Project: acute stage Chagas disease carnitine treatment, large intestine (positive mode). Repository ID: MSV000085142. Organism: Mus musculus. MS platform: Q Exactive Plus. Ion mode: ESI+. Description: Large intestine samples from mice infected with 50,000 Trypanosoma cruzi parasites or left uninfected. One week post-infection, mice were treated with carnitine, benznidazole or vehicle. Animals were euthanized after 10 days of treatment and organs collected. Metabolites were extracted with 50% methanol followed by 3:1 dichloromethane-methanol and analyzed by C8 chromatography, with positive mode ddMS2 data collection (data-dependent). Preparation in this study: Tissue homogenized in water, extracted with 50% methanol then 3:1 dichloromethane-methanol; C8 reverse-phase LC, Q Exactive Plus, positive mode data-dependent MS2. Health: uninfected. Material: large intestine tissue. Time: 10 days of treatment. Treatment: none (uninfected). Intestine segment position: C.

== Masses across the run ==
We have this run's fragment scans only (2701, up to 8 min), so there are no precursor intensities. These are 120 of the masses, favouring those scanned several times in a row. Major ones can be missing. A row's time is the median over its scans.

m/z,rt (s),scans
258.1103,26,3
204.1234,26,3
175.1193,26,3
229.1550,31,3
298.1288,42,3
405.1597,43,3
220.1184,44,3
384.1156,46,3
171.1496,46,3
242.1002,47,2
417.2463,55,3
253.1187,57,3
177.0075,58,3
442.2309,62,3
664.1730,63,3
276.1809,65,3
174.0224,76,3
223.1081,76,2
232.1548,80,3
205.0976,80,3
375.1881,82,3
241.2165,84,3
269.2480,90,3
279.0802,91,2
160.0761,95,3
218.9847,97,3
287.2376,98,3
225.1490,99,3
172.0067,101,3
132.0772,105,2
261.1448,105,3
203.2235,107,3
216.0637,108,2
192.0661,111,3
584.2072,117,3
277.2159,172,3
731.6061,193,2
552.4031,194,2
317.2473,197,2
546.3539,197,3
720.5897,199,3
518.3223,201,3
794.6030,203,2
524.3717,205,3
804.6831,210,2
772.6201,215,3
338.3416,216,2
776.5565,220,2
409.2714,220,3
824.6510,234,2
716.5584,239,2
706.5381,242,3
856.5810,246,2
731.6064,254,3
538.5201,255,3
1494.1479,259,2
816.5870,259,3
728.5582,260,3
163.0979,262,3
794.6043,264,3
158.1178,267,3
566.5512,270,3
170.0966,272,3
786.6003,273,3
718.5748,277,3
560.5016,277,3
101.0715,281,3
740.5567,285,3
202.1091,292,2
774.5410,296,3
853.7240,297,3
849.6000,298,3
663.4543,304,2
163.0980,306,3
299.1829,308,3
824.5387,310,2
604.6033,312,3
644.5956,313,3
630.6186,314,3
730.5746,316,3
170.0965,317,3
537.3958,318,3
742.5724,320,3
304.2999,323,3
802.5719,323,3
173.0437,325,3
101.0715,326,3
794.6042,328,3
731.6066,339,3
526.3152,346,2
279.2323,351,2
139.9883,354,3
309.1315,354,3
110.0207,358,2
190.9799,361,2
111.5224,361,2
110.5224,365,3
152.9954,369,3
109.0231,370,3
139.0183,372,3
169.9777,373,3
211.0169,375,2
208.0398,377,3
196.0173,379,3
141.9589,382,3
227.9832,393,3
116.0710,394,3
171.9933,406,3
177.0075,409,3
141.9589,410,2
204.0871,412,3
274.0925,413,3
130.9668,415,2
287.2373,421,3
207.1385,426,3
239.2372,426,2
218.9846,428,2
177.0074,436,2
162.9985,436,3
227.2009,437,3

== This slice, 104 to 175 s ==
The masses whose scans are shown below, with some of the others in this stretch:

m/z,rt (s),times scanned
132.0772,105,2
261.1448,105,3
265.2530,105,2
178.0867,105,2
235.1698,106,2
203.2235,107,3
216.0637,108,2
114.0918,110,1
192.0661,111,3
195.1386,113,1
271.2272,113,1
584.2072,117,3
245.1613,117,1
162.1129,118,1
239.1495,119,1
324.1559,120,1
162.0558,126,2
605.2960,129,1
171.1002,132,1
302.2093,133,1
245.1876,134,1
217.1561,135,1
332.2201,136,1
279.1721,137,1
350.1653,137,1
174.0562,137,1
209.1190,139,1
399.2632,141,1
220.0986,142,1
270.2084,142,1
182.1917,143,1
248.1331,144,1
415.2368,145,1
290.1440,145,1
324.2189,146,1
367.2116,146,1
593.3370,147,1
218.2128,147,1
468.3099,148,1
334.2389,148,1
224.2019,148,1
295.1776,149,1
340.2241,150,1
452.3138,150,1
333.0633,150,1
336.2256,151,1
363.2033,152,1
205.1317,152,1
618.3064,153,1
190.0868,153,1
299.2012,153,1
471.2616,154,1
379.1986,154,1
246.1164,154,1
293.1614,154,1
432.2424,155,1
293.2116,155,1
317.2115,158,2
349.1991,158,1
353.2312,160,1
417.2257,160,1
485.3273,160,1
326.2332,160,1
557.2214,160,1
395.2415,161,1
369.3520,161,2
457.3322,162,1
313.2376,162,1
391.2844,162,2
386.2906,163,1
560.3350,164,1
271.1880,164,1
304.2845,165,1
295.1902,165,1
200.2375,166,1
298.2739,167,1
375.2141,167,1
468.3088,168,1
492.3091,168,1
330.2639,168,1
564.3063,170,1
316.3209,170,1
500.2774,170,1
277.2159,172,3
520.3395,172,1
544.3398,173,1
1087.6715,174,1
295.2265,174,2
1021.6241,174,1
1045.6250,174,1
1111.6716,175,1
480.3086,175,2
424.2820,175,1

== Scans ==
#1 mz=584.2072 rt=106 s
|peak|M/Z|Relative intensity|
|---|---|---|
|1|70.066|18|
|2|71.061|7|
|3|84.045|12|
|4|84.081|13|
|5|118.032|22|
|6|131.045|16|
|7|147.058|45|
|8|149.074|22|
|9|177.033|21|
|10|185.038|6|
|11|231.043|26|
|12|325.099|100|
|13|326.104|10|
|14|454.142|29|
Likely formula C21H37N5O10S2 ([M+H]+, ion C21H38N5O10S2+).
Peak assignments: m/z 70.066 C4H8N+; m/z 71.061 C3H7N2+; m/z 84.045 C4H6NO+; m/z 84.081 C5H10N+; m/z 118.032 C4H8NOS+; m/z 131.045 C4H7N2O3+; m/z 147.058 C5H11N2OS+; m/z 149.074 C5H13N2OS+; m/z 177.033 C5H9N2O3S+; m/z 185.038 C7H9N2O2S+
Candidates for C21H37N5O10S2 [M+H]+, with the chance of each: 0.23 CC(C)(CO)C(O)C(=O)NCCC(=O)NCCSSCC(NC(=O)CCC(N)C(=O)O)C(=O)NCC(=O)O (in silico); 0.77 not listed

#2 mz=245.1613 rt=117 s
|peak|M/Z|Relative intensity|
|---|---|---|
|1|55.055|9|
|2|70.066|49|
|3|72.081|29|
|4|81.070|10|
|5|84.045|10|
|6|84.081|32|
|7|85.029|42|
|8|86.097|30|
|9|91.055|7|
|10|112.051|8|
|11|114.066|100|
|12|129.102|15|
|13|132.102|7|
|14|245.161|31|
Best ion formula, uncertain: C10H21N4O3+.
Peak assignments: m/z 55.055 C4H7+ (loss of C6H14N4O3); m/z 70.066 C4H8N+ (loss of C6H13N3O3); m/z 72.081 C4H10N+ (loss of C6H11N3O3); m/z 81.070 C6H9+ (loss of C4H12N4O3); m/z 84.045 C4H6NO+ (loss of C6H15N3O2); m/z 84.081 C5H10N+ (loss of C5H11N3O3); m/z 85.029 C4H5O2+ (loss of C6H16N4O); m/z 86.097 C5H12N+ (loss of C5H9N3O3); m/z 91.055 C7H7+; m/z 112.051 C4H6N3O+ (loss of C6H15NO2); m/z 114.066 C4H8N3O+ (loss of C6H13NO2); m/z 129.102 C6H13N2O+ (loss of C4H8N2O2); m/z 132.102 C6H14NO2+ (loss of C4H7N3O); m/z 245.161 precursor

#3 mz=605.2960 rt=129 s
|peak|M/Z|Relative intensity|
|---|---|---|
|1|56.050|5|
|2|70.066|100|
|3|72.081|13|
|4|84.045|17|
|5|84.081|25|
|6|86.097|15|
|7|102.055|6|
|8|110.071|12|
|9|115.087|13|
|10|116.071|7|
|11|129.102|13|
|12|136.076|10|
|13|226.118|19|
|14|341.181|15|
Likely formula C28H40N6O9 ([M+H]+, ion C28H41N6O9+).
Peak assignments: m/z 56.050 C3H6N+; m/z 70.066 C4H8N+; m/z 72.081 C4H10N+; m/z 84.045 C4H6NO+; m/z 84.081 C5H10N+; m/z 86.097 C5H12N+; m/z 102.055 C4H8NO2+; m/z 110.071 C5H8N3+; m/z 115.087 C5H11N2O+; m/z 116.071 C5H10NO2+; m/z 129.102 C6H13N2O+; m/z 136.076 C8H10NO+; m/z 226.118 C10H16N3O3+
Candidates for C28H40N6O9 [M+H]+, with the chance of each: 0.08 CC(O)C(N)C(=O)NC(Cc1ccc(O)cc1)C(=O)N1CCCC1C(=O)NC(CCC(N)=O)C(=O)N1CCCC1C(=O)O (in silico); 0.04 CC(O)C(NC(=O)C(N)Cc1ccc(O)cc1)C(=O)N1CCCC1C(=O)NC(CCC(N)=O)C(=O)N1CCCC1C(=O)O (in silico); 0.88 not listed

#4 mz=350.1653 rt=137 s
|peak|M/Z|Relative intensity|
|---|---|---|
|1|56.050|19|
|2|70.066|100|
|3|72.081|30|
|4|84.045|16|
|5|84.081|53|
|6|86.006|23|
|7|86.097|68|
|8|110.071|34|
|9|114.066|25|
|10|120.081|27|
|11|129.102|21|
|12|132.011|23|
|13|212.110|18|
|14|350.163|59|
Small ions: 120.081 C8H10N+, 114.066 C4H8N3O+, 110.071 C5H8N3+, 86.097 C5H12N+, 84.081 C5H10N+, 84.045 C4H6NO+, 72.081 C4H10N+, 70.066 C4H8N+, 56.050 C3H6N+. Possible markers: 120.081 (phenylalanine immonium), 110.071 (histidine immonium), 86.097 (leucine or isoleucine immonium). Tentative formulas, best first: C16H24N5O2S+, score 0.35.

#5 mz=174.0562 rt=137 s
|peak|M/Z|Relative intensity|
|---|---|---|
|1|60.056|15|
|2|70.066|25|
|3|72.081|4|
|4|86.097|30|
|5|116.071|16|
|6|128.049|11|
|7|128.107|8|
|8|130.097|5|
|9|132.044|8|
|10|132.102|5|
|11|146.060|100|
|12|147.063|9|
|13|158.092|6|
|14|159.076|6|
Ion formula C10H8NO2+; adduct and structure open.
Peak assignments: m/z 128.049 C9H6N+ (loss of CH2O2); m/z 132.044 C8H6NO+ (loss of C2H2O); m/z 146.060 C9H8NO+ (loss of CO)
Candidates, with the chance of each: 0.09 N-Phenylmaleimide, O=C1C=CC(=O)N1c1ccccc1 as [M+H]+; 0.06 (2-oxo-2,3-dihydro-1H-indol-3-yl)acetic acid, O=C(O)CC1C(O)=Nc2ccccc21 as [M+H-H2O]+; 0.85 not listed

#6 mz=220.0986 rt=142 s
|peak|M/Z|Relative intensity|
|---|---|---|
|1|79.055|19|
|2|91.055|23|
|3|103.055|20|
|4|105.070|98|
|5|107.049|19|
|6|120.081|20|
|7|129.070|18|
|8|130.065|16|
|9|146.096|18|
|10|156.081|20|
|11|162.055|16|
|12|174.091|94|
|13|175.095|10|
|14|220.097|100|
Ion formula C12H14NO3+; adduct and structure open.
Peak assignments: m/z 79.055 C6H7+ (loss of C6H7NO3); m/z 91.055 C7H7+ (loss of C5H7NO3); m/z 103.055 C8H7+ (loss of C4H7NO3); m/z 105.070 C8H9+ (loss of C4H5NO3); m/z 107.049 C7H7O+ (loss of C5H7NO2); m/z 120.081 C8H10N+ (loss of C4H4O3); m/z 129.070 C10H9+ (loss of C2H5NO3); m/z 130.065 C9H8N+ (loss of C3H6O3); m/z 146.096 C10H12N+ (loss of C2H2O3); m/z 156.081 C11H10N+ (loss of CH2O2 + H2O); m/z 162.055 C9H8NO2+ (loss of C3H6O); m/z 174.091 C11H12NO+ (loss of CH2O2); m/z 220.097 precursor

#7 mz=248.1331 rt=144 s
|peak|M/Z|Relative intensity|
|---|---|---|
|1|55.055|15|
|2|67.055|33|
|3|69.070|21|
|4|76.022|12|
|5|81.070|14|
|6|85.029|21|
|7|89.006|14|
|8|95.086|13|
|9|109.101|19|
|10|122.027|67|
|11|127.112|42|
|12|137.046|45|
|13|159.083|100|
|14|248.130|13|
Likely formula C11H21NO3S ([M+H]+, ion C11H22NO3S+).
Peak assignments: m/z 55.055 C4H7+ (loss of C7H15NO3S); m/z 67.055 C5H7+ (loss of C6H15NO3S); m/z 69.070 C5H9+ (loss of C6H13NO3S); m/z 76.022 C2H6NS+ (loss of C9H16O3); m/z 81.070 C6H9+ (loss of C5H13NO3S); m/z 85.029 C4H5O2+ (loss of C7H17NOS); m/z 89.006 C3H5OS+ (loss of C8H17NO2); m/z 95.086 C7H11+ (loss of C4H11NO3S); m/z 109.101 C8H13+ (loss of C3H9NO3S); m/z 122.027 C3H8NO2S+ (loss of C8H14O); m/z 127.112 C8H15O+ (loss of C3H7NO2S); m/z 159.083 C8H15OS+ (loss of C3H7NO2); m/z 248.130 precursor
Candidates for C11H21NO3S [M+H]+, with the chance of each: 0.16 CCCCCC(=O)CCSCC(N)C(=O)O (in silico); 0.84 not listed

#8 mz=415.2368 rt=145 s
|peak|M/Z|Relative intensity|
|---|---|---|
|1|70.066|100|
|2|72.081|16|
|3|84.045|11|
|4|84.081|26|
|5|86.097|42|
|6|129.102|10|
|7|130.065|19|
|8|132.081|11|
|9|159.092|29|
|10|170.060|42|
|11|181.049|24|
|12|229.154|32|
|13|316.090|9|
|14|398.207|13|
Likely formula C22H30N4O4 ([M+H]+, ion C22H31N4O4+).
Peak assignments: m/z 70.066 C4H8N+; m/z 72.081 C4H10N+; m/z 84.045 C4H6NO+; m/z 84.081 C5H10N+; m/z 86.097 C5H12N+; m/z 129.102 C6H13N2O+; m/z 130.065 C9H8N+; m/z 132.081 C9H10N+; m/z 159.092 C10H11N2+; m/z 170.060 C11H8NO+; m/z 181.049 C9H9O4+; m/z 229.154 C11H21N2O3+ (loss of C11H10N2O); m/z 398.207 C22H28N3O4+ (loss of NH3)
Candidates for C22H30N4O4 [M+H]+, with the chance of each: 0.49 CCC(C)C(NC(=O)C1CCCN1C(=O)C(N)Cc1c[nH]c2ccccc12)C(=O)O; 0.05 CC(C)CC(NC(=O)C1CCCN1C(=O)C(N)Cc1c[nH]c2ccccc12)C(=O)O; 0.46 not listed

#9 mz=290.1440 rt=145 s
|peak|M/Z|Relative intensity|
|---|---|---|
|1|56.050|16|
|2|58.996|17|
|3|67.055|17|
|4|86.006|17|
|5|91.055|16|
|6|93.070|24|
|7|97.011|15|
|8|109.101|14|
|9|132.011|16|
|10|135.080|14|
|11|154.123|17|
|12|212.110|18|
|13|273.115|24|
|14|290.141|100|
Likely formula C13H23NO4S ([M+H]+, ion C13H24NO4S+).
Peak assignments: m/z 56.050 C3H6N+; m/z 58.996 C2H3S+; m/z 67.055 C5H7+; m/z 86.006 C3H4NS+; m/z 91.055 C7H7+; m/z 93.070 C7H9+ (loss of C6H15NO4S); m/z 97.011 C5H5S+ (loss of C8H19NO4); m/z 109.101 C8H13+ (loss of C5H11NO4S); m/z 132.011 C4H6NO2S+ (loss of C9H18O2); m/z 135.080 C9H11O+; m/z 154.123 C9H16NO+ (loss of C4H8O3S); m/z 212.110 C11H18NOS+ (loss of C2H6O3); m/z 273.115 C13H21O4S+ (loss of NH3); m/z 290.141 precursor
Candidates for C13H23NO4S [M+H]+, with the chance of each: 0.19 COC(=O)CCCCCCCC1NC(C(=O)O)CS1 (in silico); 0.81 not listed

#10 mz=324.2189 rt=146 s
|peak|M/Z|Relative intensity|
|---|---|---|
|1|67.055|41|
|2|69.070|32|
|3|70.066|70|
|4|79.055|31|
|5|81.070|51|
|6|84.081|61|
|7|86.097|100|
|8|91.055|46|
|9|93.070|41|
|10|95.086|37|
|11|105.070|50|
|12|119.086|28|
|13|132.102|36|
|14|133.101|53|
Formula C18H29NO4, ion [M+H]+. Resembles JA-L-Ile (CCC=CCC1C(=O)CCC1CC(=O)NC(C(=O)O)C(C)CC) but not peak for peak; possibly an isomer.
Peak assignments: m/z 67.055 C5H7+; m/z 69.070 C5H9+; m/z 79.055 C6H7+; m/z 81.070 C6H9+; m/z 86.097 C5H12N+; m/z 91.055 C7H7+; m/z 93.070 C7H9+; m/z 95.086 C7H11+; m/z 105.070 C8H9+; m/z 119.086 C9H11+; m/z 132.102 C6H14NO2+ (loss of C12H16O2); m/z 133.101 C10H13+ (loss of C8H17NO4)

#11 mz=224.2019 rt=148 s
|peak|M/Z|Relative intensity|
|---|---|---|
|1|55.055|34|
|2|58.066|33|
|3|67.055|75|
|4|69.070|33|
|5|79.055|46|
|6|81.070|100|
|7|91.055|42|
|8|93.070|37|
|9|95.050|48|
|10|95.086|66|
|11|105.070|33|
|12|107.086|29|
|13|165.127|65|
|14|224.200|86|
Likely formula C14H25NO ([M+H]+, ion C14H26NO+).
Peak assignments: m/z 55.055 C4H7+ (loss of C10H19NO); m/z 58.066 C3H8N+ (loss of C11H18O); m/z 67.055 C5H7+ (loss of C9H19NO); m/z 69.070 C5H9+ (loss of C9H17NO); m/z 79.055 C6H7+ (loss of C8H19NO); m/z 81.070 C6H9+ (loss of C8H17NO); m/z 91.055 C7H7+; m/z 93.070 C7H9+ (loss of C7H17NO); m/z 95.050 C6H7O+ (loss of C8H19N); m/z 95.086 C7H11+ (loss of C7H15NO); m/z 105.070 C8H9+; m/z 107.086 C8H11+ (loss of C6H15NO); m/z 165.127 C11H17O+ (loss of C3H9N); m/z 224.200 precursor

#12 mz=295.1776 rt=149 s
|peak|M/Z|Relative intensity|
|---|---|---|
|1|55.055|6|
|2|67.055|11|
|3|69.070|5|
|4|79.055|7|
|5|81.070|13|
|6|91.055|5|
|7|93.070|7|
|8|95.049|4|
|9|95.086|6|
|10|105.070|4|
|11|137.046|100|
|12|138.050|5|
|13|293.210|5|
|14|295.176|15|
Small ions: 95.086 C7H11+, 93.070 C7H9+, 81.070 C6H9+, 79.055 C6H7+, 69.070 C5H9+, 67.055 C5H7+, 55.055 C4H7+.

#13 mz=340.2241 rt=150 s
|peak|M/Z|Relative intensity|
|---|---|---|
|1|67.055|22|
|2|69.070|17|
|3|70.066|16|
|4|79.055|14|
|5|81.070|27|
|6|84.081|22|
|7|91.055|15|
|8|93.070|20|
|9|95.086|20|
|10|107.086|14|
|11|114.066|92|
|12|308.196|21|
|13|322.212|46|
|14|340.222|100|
Small ions: 114.066 C4H8N3O+, 107.086 C8H11+, 95.086 C7H11+, 93.070 C7H9+, 91.055 C7H7+, 84.081 C5H10N+, 81.070 C6H9+, 79.055 C6H7+, 70.066 C4H8N+, 69.070 C5H9+, 67.055 C5H7+. Possible markers: 91.055 (benzyl or tropylium), 84.081 (lysine or pipecolate immonium), 70.066 (proline immonium).

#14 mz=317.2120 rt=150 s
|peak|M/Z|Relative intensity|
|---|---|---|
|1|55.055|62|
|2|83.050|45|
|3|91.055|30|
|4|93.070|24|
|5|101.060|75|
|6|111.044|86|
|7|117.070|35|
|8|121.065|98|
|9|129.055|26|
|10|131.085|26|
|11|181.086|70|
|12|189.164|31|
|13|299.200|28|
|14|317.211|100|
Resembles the [M+H]+ spectrum of a known compound (CCC=CCC(O)C=CC1C(O)CC2OC(=CCCCC(=O)O)CC21, m/z 351.2166); the precursor differs by -H2O2. So [M+H]+ of C20H28O3. The link is tentative.
Peak assignments: m/z 55.055 C4H7+; m/z 83.050 C5H7O+; m/z 91.055 C7H7+; m/z 93.070 C7H9+; m/z 101.060 C5H9O2+; m/z 111.044 C6H7O2+; m/z 117.070 C9H9+; m/z 121.065 C8H9O+ (loss of C12H20O2); m/z 129.055 C6H9O3+ (loss of C14H20); m/z 131.085 C10H11+ (loss of C10H18O3); m/z 181.086 C10H13O3+ (loss of C10H16); m/z 317.211 precursor

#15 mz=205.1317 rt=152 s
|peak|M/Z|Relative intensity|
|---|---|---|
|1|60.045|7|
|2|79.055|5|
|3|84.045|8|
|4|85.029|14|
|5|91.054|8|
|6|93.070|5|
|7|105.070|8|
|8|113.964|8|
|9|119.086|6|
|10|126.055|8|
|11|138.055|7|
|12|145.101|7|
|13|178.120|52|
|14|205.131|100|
Ion formula C10H18N2NaO+; adduct and structure open. This scan alone may not settle the call.
Peak assignments: m/z 60.045 C2H6NO+ (loss of C8H12NNa); m/z 79.055 C6H7+ (loss of C4H11N2NaO); m/z 84.045 C4H6NO+ (loss of C6H12NNa); m/z 91.054 C7H7+; m/z 93.070 C7H9+ (loss of C3H9N2NaO); m/z 105.070 C8H9+; m/z 119.086 C9H11+; m/z 178.120 C9H17NNaO+ (loss of HCN); m/z 205.131 precursor

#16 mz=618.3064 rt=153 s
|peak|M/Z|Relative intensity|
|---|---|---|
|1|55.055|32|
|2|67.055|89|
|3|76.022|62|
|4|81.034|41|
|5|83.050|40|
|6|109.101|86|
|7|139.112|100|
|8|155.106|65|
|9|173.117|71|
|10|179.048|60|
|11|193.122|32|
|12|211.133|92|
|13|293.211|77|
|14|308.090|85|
Small ions: 109.101 C8H13+, 83.050 C5H7O+, 81.034 C5H5O+, 67.055 C5H7+, 55.055 C4H7+.

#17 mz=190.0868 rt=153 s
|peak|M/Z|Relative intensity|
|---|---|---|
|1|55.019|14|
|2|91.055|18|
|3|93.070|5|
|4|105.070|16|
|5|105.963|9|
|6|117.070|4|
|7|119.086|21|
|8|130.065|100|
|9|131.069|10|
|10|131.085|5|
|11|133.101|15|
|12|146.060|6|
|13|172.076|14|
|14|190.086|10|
[M+H]+ of C11H11NO2, probably Indole-3-propionic acid, O=C(O)CCc1c[nH]c2ccccc12.
Peak assignments: m/z 55.019 C3H3O+ (loss of C8H9NO); m/z 91.055 C7H7+ (loss of C4H5NO2); m/z 93.070 C7H9+ (loss of C4H3NO2); m/z 105.070 C8H9+ (loss of C3H3NO2); m/z 117.070 C9H9+ (loss of C2H3NO2); m/z 119.086 C9H11+ (loss of C2HNO2); m/z 130.065 C9H8N+ indolylmethyl (quinolinium); m/z 131.085 C10H11+ (loss of CHNO2); m/z 146.060 C9H8NO+ (loss of C2H4O); m/z 172.076 C11H10NO+ (loss of H2O); m/z 190.086 precursor
Candidates for C11H11NO2 [M+H]+, with the chance of each: 0.81 Indole-3-propionic acid, O=C(O)CCc1c[nH]c2ccccc12; 0.19 not listed

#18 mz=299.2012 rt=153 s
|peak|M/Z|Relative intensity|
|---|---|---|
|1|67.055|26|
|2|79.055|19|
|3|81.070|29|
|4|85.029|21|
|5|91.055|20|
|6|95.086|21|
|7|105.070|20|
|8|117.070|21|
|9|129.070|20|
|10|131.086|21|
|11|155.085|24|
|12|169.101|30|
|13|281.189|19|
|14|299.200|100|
Comes out with scan 14, and together they fit one molecule, C20H28O3, as [M+H]+ there and [M+H-H2O]+ here. From this scan alone: Small ions: 169.101 C13H13+, 155.085 C12H11+, 131.086 C10H11+, 129.070 C10H9+, 117.070 C9H9+, 105.070 C8H9+, 95.086 C7H11+, 91.055 C7H7+, 85.029 C4H5O2+, 81.070 C6H9+, 79.055 C6H7+, 67.055 C5H7+. Possible markers: 91.055 (benzyl or tropylium).

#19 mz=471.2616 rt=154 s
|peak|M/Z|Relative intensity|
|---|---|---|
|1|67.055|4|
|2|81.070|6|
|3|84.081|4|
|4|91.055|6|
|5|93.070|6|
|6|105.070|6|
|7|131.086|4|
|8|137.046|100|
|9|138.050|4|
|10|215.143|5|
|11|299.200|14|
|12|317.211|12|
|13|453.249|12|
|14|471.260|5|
Small ions: 105.070 C8H9+, 93.070 C7H9+, 91.055 C7H7+, 81.070 C6H9+. Tentative formulas, best first: C25H35N4O5+, score 0.21.

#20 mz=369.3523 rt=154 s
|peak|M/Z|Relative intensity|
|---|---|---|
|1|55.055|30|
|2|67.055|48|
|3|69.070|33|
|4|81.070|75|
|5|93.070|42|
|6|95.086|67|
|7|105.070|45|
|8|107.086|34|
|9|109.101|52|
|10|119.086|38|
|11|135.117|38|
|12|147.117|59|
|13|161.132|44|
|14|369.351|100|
Precursor ion composition C27H45+; no structure assigned.
Peak assignments: m/z 55.055 C4H7+; m/z 67.055 C5H7+; m/z 69.070 C5H9+; m/z 81.070 C6H9+; m/z 93.070 C7H9+; m/z 95.086 C7H11+; m/z 105.070 C8H9+; m/z 107.086 C8H11+; m/z 109.101 C8H13+; m/z 119.086 C9H11+; m/z 135.117 C10H15+; m/z 147.117 C11H15+; m/z 161.132 C12H17+; m/z 369.351 precursor

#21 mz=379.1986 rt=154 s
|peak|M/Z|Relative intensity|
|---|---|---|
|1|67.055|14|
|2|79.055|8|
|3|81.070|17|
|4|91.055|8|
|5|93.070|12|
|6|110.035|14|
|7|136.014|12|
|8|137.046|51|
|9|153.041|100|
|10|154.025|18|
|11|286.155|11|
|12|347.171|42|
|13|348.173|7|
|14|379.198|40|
Small ions: 110.035 C4H4N3O+, 93.070 C7H9+, 91.055 C7H7+, 81.070 C6H9+, 79.055 C6H7+, 67.055 C5H7+. Tentative formulas, best first: C18H27N4O5+, score 0.09.

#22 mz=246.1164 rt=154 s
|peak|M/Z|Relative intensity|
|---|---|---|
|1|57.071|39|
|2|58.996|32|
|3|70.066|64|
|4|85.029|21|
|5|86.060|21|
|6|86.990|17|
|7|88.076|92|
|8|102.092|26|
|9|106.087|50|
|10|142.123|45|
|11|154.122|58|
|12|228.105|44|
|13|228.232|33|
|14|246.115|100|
Best ion formula, uncertain: C11H20NO3S+. This scan alone may not settle the call.
Peak assignments: m/z 57.071 C4H9+ (loss of C7H11NO3S); m/z 58.996 C2H3S+ (loss of C9H17NO3); m/z 70.066 C4H8N+ (loss of C7H12O3S); m/z 85.029 C4H5O2+ (loss of C7H15NOS); m/z 86.060 C4H8NO+ (loss of C7H12O2S); m/z 86.990 C3H3OS+ (loss of C8H17NO2); m/z 88.076 C4H10NO+ (loss of C7H10O2S); m/z 102.092 C5H12NO+ (loss of C6H8O2S); m/z 106.087 C4H12NO2+ (loss of C7H8OS); m/z 142.123 C8H16NO+ (loss of C3H4O2S); m/z 154.122 C9H16NO+ (loss of C2H4O2S); m/z 228.105 C11H18NO2S+ (loss of H2O); m/z 246.115 precursor

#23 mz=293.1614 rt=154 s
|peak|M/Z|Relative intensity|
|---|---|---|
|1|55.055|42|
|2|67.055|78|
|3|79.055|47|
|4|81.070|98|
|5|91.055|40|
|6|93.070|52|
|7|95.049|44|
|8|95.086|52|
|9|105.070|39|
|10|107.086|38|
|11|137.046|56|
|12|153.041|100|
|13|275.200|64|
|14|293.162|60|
Small ions: 107.086 C8H11+, 105.070 C8H9+, 95.086 C7H11+, 95.049 C6H7O+, 93.070 C7H9+, 91.055 C7H7+, 81.070 C6H9+, 79.055 C6H7+, 67.055 C5H7+, 55.055 C4H7+. Possible markers: 91.055 (benzyl or tropylium). Tentative formulas, best first: C14H21N4O3+, score 0.42.

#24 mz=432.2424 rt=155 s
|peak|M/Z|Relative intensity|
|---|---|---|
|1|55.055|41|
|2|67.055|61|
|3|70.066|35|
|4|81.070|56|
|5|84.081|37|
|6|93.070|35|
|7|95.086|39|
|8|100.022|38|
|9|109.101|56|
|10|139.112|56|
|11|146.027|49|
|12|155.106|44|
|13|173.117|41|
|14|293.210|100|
Formula only (level 4): C21H37NO6S, [M+H]+.
Peak assignments: m/z 55.055 C4H7+; m/z 67.055 C5H7+; m/z 70.066 C4H8N+; m/z 81.070 C6H9+; m/z 84.081 C5H10N+; m/z 93.070 C7H9+; m/z 95.086 C7H11+; m/z 100.022 C4H6NS+; m/z 109.101 C8H13+; m/z 139.112 C9H15O+; m/z 146.027 C5H8NO2S+; m/z 155.106 C9H15O2+; m/z 173.117 C9H17O3+; m/z 293.210 C18H29O3+ (loss of C3H9NO3S)

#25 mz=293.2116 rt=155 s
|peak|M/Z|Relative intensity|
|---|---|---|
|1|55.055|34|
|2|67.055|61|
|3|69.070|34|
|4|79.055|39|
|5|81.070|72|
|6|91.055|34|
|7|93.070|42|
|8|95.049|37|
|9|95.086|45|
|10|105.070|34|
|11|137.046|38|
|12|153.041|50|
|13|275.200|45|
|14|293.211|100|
Ion formula C18H29O3+; adduct and structure open.
Peak assignments: m/z 55.055 C4H7+; m/z 67.055 C5H7+; m/z 69.070 C5H9+; m/z 79.055 C6H7+; m/z 81.070 C6H9+; m/z 91.055 C7H7+; m/z 93.070 C7H9+; m/z 95.049 C6H7O+ (loss of C12H22O2); m/z 95.086 C7H11+ (loss of C11H18O3); m/z 105.070 C8H9+ (loss of C10H20O3); m/z 293.211 precursor

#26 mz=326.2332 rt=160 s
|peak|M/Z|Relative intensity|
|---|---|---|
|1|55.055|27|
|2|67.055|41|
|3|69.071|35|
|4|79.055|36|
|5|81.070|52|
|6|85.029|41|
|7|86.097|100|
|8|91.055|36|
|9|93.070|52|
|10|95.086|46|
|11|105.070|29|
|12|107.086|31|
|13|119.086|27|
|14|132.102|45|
Ion formula C18H32NO4+; adduct and structure open.
Peak assignments: m/z 55.055 C4H7+; m/z 67.055 C5H7+; m/z 69.071 C5H9+; m/z 79.055 C6H7+; m/z 81.070 C6H9+; m/z 85.029 C4H5O2+; m/z 86.097 C5H12N+; m/z 91.055 C7H7+; m/z 93.070 C7H9+; m/z 95.086 C7H11+; m/z 105.070 C8H9+; m/z 107.086 C8H11+; m/z 119.086 C9H11+; m/z 132.102 C6H14NO2+ (loss of C12H18O2)

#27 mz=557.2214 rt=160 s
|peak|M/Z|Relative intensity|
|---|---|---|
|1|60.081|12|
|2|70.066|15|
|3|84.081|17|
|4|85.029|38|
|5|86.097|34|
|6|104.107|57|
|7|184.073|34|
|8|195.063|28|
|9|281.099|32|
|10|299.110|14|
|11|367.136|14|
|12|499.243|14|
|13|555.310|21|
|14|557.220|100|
Small ions: 104.107 C5H14NO+, 86.097 C5H12N+, 85.029 C4H5O2+, 84.081 C5H10N+, 70.066 C4H8N+, 60.081 C3H10N+. Possible markers: 104.107 (choline), 85.029 (the acylcarnitine marker), 84.081 (lysine or pipecolate immonium).

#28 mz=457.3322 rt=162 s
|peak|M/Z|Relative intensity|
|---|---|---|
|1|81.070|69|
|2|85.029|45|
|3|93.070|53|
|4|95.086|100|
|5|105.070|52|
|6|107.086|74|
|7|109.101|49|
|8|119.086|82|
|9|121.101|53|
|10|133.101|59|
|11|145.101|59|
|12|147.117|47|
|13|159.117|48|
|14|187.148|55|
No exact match. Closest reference: Asiatic Acid, CC1CCC2(C(=O)O)CCC3(C)C(=CCC4C5(C)CC(O)C(O)C(C)(CO)C5CCC43C)C2C1C ([M+H-H2O]+ 471.3469), shifted by -14.0157 (-CH2). Ion formula C29H45O4+. The scaffold is a hypothesis.
Peak assignments: m/z 81.070 C6H9+; m/z 93.070 C7H9+; m/z 95.086 C7H11+; m/z 105.070 C8H9+; m/z 107.086 C8H11+; m/z 109.101 C8H13+; m/z 119.086 C9H11+; m/z 121.101 C9H13+; m/z 133.101 C10H13+; m/z 145.101 C11H13+; m/z 147.117 C11H15+; m/z 159.117 C12H15+; m/z 187.148 C14H19+

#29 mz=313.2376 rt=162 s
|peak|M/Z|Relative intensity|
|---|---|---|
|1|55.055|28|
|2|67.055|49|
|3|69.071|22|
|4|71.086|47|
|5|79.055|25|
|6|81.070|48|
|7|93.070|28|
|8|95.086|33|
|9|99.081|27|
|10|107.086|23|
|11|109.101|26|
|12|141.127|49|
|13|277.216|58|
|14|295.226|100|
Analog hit: FA 18:3;O | [M+H]+ | delta +18.0106 | +H2O. Ion formula C18H33O4+. Suggests water added: a hydrated form, or a less dehydrated ion of the same compound. The scaffold is a hypothesis.
Peak assignments: m/z 55.055 C4H7+; m/z 67.055 C5H7+; m/z 69.071 C5H9+; m/z 71.086 C5H11+; m/z 79.055 C6H7+; m/z 81.070 C6H9+; m/z 93.070 C7H9+; m/z 95.086 C7H11+; m/z 99.081 C6H11O+; m/z 107.086 C8H11+; m/z 109.101 C8H13+; m/z 141.127 C9H17O+ (loss of C9H16O3); m/z 277.216 C18H29O2+ (loss of 2 H2O); m/z 295.226 C18H31O3+ (loss of H2O)

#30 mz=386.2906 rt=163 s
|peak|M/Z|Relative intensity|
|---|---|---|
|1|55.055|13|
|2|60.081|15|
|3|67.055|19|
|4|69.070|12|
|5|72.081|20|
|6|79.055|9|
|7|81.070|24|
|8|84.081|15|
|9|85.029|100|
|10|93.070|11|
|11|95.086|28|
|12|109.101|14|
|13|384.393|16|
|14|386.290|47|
CAR 14:1;O, C21H39NO5, [M+H]+; acylcarnitine by its class-specific fragments.
Peak assignments: m/z 55.055 C4H7+; m/z 60.081 C3H10N+; m/z 67.055 C5H7+; m/z 69.070 C5H9+; m/z 72.081 C4H10N+; m/z 79.055 C6H7+; m/z 81.070 C6H9+; m/z 84.081 C5H10N+; m/z 85.029 C4H5O2+; m/z 93.070 C7H9+; m/z 95.086 C7H11+; m/z 109.101 C8H13+; m/z 386.290 precursor

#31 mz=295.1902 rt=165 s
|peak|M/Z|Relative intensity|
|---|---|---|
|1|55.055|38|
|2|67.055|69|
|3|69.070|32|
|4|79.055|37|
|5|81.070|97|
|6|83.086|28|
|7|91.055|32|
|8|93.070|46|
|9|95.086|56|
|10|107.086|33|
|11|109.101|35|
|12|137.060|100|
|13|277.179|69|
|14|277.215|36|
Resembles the [M+H-H2O]+ spectrum of FA 18:3;O2 (m/z 293.2111); the precursor differs by +O -CH2. Ion formula C17H27O4+. The scaffold is a hypothesis.
Peak assignments: m/z 55.055 C4H7+; m/z 67.055 C5H7+; m/z 69.070 C5H9+; m/z 79.055 C6H7+; m/z 81.070 C6H9+; m/z 83.086 C6H11+; m/z 91.055 C7H7+; m/z 93.070 C7H9+; m/z 95.086 C7H11+; m/z 107.086 C8H11+ (loss of C9H16O4); m/z 109.101 C8H13+ (loss of C9H14O4); m/z 137.060 C8H9O2+ (loss of C9H18O2); m/z 277.179 C17H25O3+ (loss of H2O)

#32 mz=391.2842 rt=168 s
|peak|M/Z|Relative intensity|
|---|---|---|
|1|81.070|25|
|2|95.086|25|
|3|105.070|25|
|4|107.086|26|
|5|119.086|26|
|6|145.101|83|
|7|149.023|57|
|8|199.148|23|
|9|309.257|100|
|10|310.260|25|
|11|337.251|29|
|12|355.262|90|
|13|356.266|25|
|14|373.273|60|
Level 2: 12-Ketolithocholic acid | C24H38O4 | [M+H]+ | CC(CCC(=O)O)C1CCC2C3CCC4CC(O)CCC4(C)C3CC(=O)C12C.
Peak assignments: m/z 81.070 C6H9+; m/z 95.086 C7H11+; m/z 105.070 C8H9+; m/z 107.086 C8H11+; m/z 119.086 C9H11+; m/z 145.101 C11H13+; m/z 199.148 C15H19+ (loss of C9H20O4); m/z 309.257 C23H33+; m/z 355.262 C24H35O2+ (loss of 2 H2O); m/z 373.273 C24H37O3+ (loss of H2O)

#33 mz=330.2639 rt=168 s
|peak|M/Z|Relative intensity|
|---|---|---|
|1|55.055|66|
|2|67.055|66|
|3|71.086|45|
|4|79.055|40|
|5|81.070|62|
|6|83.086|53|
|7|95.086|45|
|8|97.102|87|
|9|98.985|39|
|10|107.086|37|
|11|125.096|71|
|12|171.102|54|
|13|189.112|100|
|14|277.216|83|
Ion formula C18H36NO4+; adduct and structure open.
Peak assignments: m/z 55.055 C4H7+; m/z 67.055 C5H7+; m/z 71.086 C5H11+; m/z 79.055 C6H7+; m/z 81.070 C6H9+; m/z 83.086 C6H11+; m/z 95.086 C7H11+; m/z 97.102 C7H13+; m/z 107.086 C8H11+; m/z 125.096 C8H13O+; m/z 171.102 C9H15O3+ (loss of C9H21NO); m/z 189.112 C9H17O4+ (loss of C9H19N); m/z 277.216 C18H29O2+ (loss of 2 H2O + NH3)

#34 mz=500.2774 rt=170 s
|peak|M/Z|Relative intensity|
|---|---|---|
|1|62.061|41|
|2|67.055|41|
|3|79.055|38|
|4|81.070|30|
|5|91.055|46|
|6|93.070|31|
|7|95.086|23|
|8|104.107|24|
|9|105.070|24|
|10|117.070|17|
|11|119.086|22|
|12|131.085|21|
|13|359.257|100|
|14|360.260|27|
Ion formula C25H43NO7P+; adduct and structure open. Class: Glycerophospholipids.
Peak assignments: m/z 62.061 C2H8NO+; m/z 67.055 C5H7+; m/z 79.055 C6H7+; m/z 81.070 C6H9+; m/z 91.055 C7H7+; m/z 93.070 C7H9+; m/z 95.086 C7H11+; m/z 104.107 C5H14NO+; m/z 105.070 C8H9+; m/z 117.070 C9H9+; m/z 119.086 C9H11+; m/z 131.085 C10H11+; m/z 359.257 C23H35O3+ (loss of C2H8NO4P)

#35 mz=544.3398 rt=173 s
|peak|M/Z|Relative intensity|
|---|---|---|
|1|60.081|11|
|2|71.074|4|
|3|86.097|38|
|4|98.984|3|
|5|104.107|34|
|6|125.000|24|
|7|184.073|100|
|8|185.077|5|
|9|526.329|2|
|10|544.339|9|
Ion formula C26H52NNaO7P+; adduct and structure open. This ion alone may not settle the call.
Peak assignments: m/z 60.081 C3H10N+; m/z 86.097 C5H12N+; m/z 104.107 C5H14NO+; m/z 544.339 precursor

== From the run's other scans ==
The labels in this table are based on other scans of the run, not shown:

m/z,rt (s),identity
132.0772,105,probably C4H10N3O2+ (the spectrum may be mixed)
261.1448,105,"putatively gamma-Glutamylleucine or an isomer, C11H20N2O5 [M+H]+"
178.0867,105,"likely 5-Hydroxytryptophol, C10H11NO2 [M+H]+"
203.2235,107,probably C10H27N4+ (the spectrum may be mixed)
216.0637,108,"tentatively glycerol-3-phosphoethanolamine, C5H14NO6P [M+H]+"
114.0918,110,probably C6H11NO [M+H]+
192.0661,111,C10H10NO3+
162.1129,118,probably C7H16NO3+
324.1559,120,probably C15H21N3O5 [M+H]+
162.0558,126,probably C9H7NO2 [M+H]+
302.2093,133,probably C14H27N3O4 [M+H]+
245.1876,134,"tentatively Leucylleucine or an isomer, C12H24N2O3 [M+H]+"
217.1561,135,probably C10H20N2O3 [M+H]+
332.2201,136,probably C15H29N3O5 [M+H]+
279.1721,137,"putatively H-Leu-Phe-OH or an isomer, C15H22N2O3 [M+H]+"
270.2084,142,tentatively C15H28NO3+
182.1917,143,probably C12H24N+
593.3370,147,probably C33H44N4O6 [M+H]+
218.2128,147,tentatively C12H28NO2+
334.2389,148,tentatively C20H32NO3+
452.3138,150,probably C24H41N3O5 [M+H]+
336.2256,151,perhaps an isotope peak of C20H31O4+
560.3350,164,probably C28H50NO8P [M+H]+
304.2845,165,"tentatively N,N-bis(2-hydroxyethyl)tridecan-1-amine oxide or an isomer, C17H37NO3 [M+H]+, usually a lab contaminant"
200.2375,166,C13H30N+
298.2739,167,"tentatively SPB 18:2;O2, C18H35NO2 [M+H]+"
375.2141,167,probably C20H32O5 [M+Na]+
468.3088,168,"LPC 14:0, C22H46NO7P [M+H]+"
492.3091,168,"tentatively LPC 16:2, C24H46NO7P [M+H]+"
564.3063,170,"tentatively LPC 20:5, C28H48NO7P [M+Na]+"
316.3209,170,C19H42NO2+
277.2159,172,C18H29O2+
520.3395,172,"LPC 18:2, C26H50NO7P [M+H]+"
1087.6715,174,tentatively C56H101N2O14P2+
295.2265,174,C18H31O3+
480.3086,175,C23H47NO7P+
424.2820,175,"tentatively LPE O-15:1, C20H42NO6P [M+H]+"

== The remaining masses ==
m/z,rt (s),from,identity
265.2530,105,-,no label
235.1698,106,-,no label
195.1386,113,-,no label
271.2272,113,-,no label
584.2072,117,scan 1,probably C21H37N5O10S2 [M+H]+
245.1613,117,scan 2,tentatively C10H21N4O3+
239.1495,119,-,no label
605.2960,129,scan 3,probably C28H40N6O9 [M+H]+
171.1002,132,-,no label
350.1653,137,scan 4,no label
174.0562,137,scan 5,C10H8NO2+
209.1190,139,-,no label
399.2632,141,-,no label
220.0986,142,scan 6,C12H14NO3+
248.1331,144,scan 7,probably C11H21NO3S [M+H]+
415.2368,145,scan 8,probably C22H30N4O4 [M+H]+
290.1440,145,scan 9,probably C13H23NO4S [M+H]+
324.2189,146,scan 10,"tentatively JA-L-Ile or an isomer, C18H29NO4 [M+H]+"
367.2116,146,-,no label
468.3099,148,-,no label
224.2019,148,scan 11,probably C14H25NO [M+H]+
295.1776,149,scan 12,no label
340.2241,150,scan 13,no label
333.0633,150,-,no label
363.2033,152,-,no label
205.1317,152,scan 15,probably C10H18N2NaO+
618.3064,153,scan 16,no label
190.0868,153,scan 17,"likely Indole-3-propionic acid, C11H11NO2 [M+H]+"
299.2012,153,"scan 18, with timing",probably [M+H-H2O]+ of the molecule that gives 317.2115 (C20H28O3)
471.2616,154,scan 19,no label
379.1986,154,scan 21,no label
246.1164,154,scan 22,tentatively C11H20NO3S+
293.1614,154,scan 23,no label
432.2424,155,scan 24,probably C21H37NO6S [M+H]+
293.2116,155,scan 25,C18H29O3+
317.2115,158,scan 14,probably C20H28O3 [M+H]+
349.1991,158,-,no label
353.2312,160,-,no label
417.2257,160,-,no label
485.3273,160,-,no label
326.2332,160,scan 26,C18H32NO4+
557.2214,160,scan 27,no label
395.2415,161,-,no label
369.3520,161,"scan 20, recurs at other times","C27H45+ (perhaps background, or a peak's tail)"
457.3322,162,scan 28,C29H45O4+
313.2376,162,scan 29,C18H33O4+
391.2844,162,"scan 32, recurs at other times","putatively 12-Ketolithocholic acid, C24H38O4 [M+H]+ (perhaps background, or a peak's tail)"
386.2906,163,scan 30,"CAR 14:1;O, C21H39NO5 [M+H]+"
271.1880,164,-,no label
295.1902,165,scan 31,C17H27O4+
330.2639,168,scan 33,C18H36NO4+
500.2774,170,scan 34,C25H43NO7P+
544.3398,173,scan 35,probably C26H52NNaO7P+
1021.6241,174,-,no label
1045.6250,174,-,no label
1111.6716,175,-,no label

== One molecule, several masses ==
- At 158 s, 2 masses probably come from one molecule, C20H28O3: 317.2115 [M+H]+ and 299.2012 [M+H-H2O]+.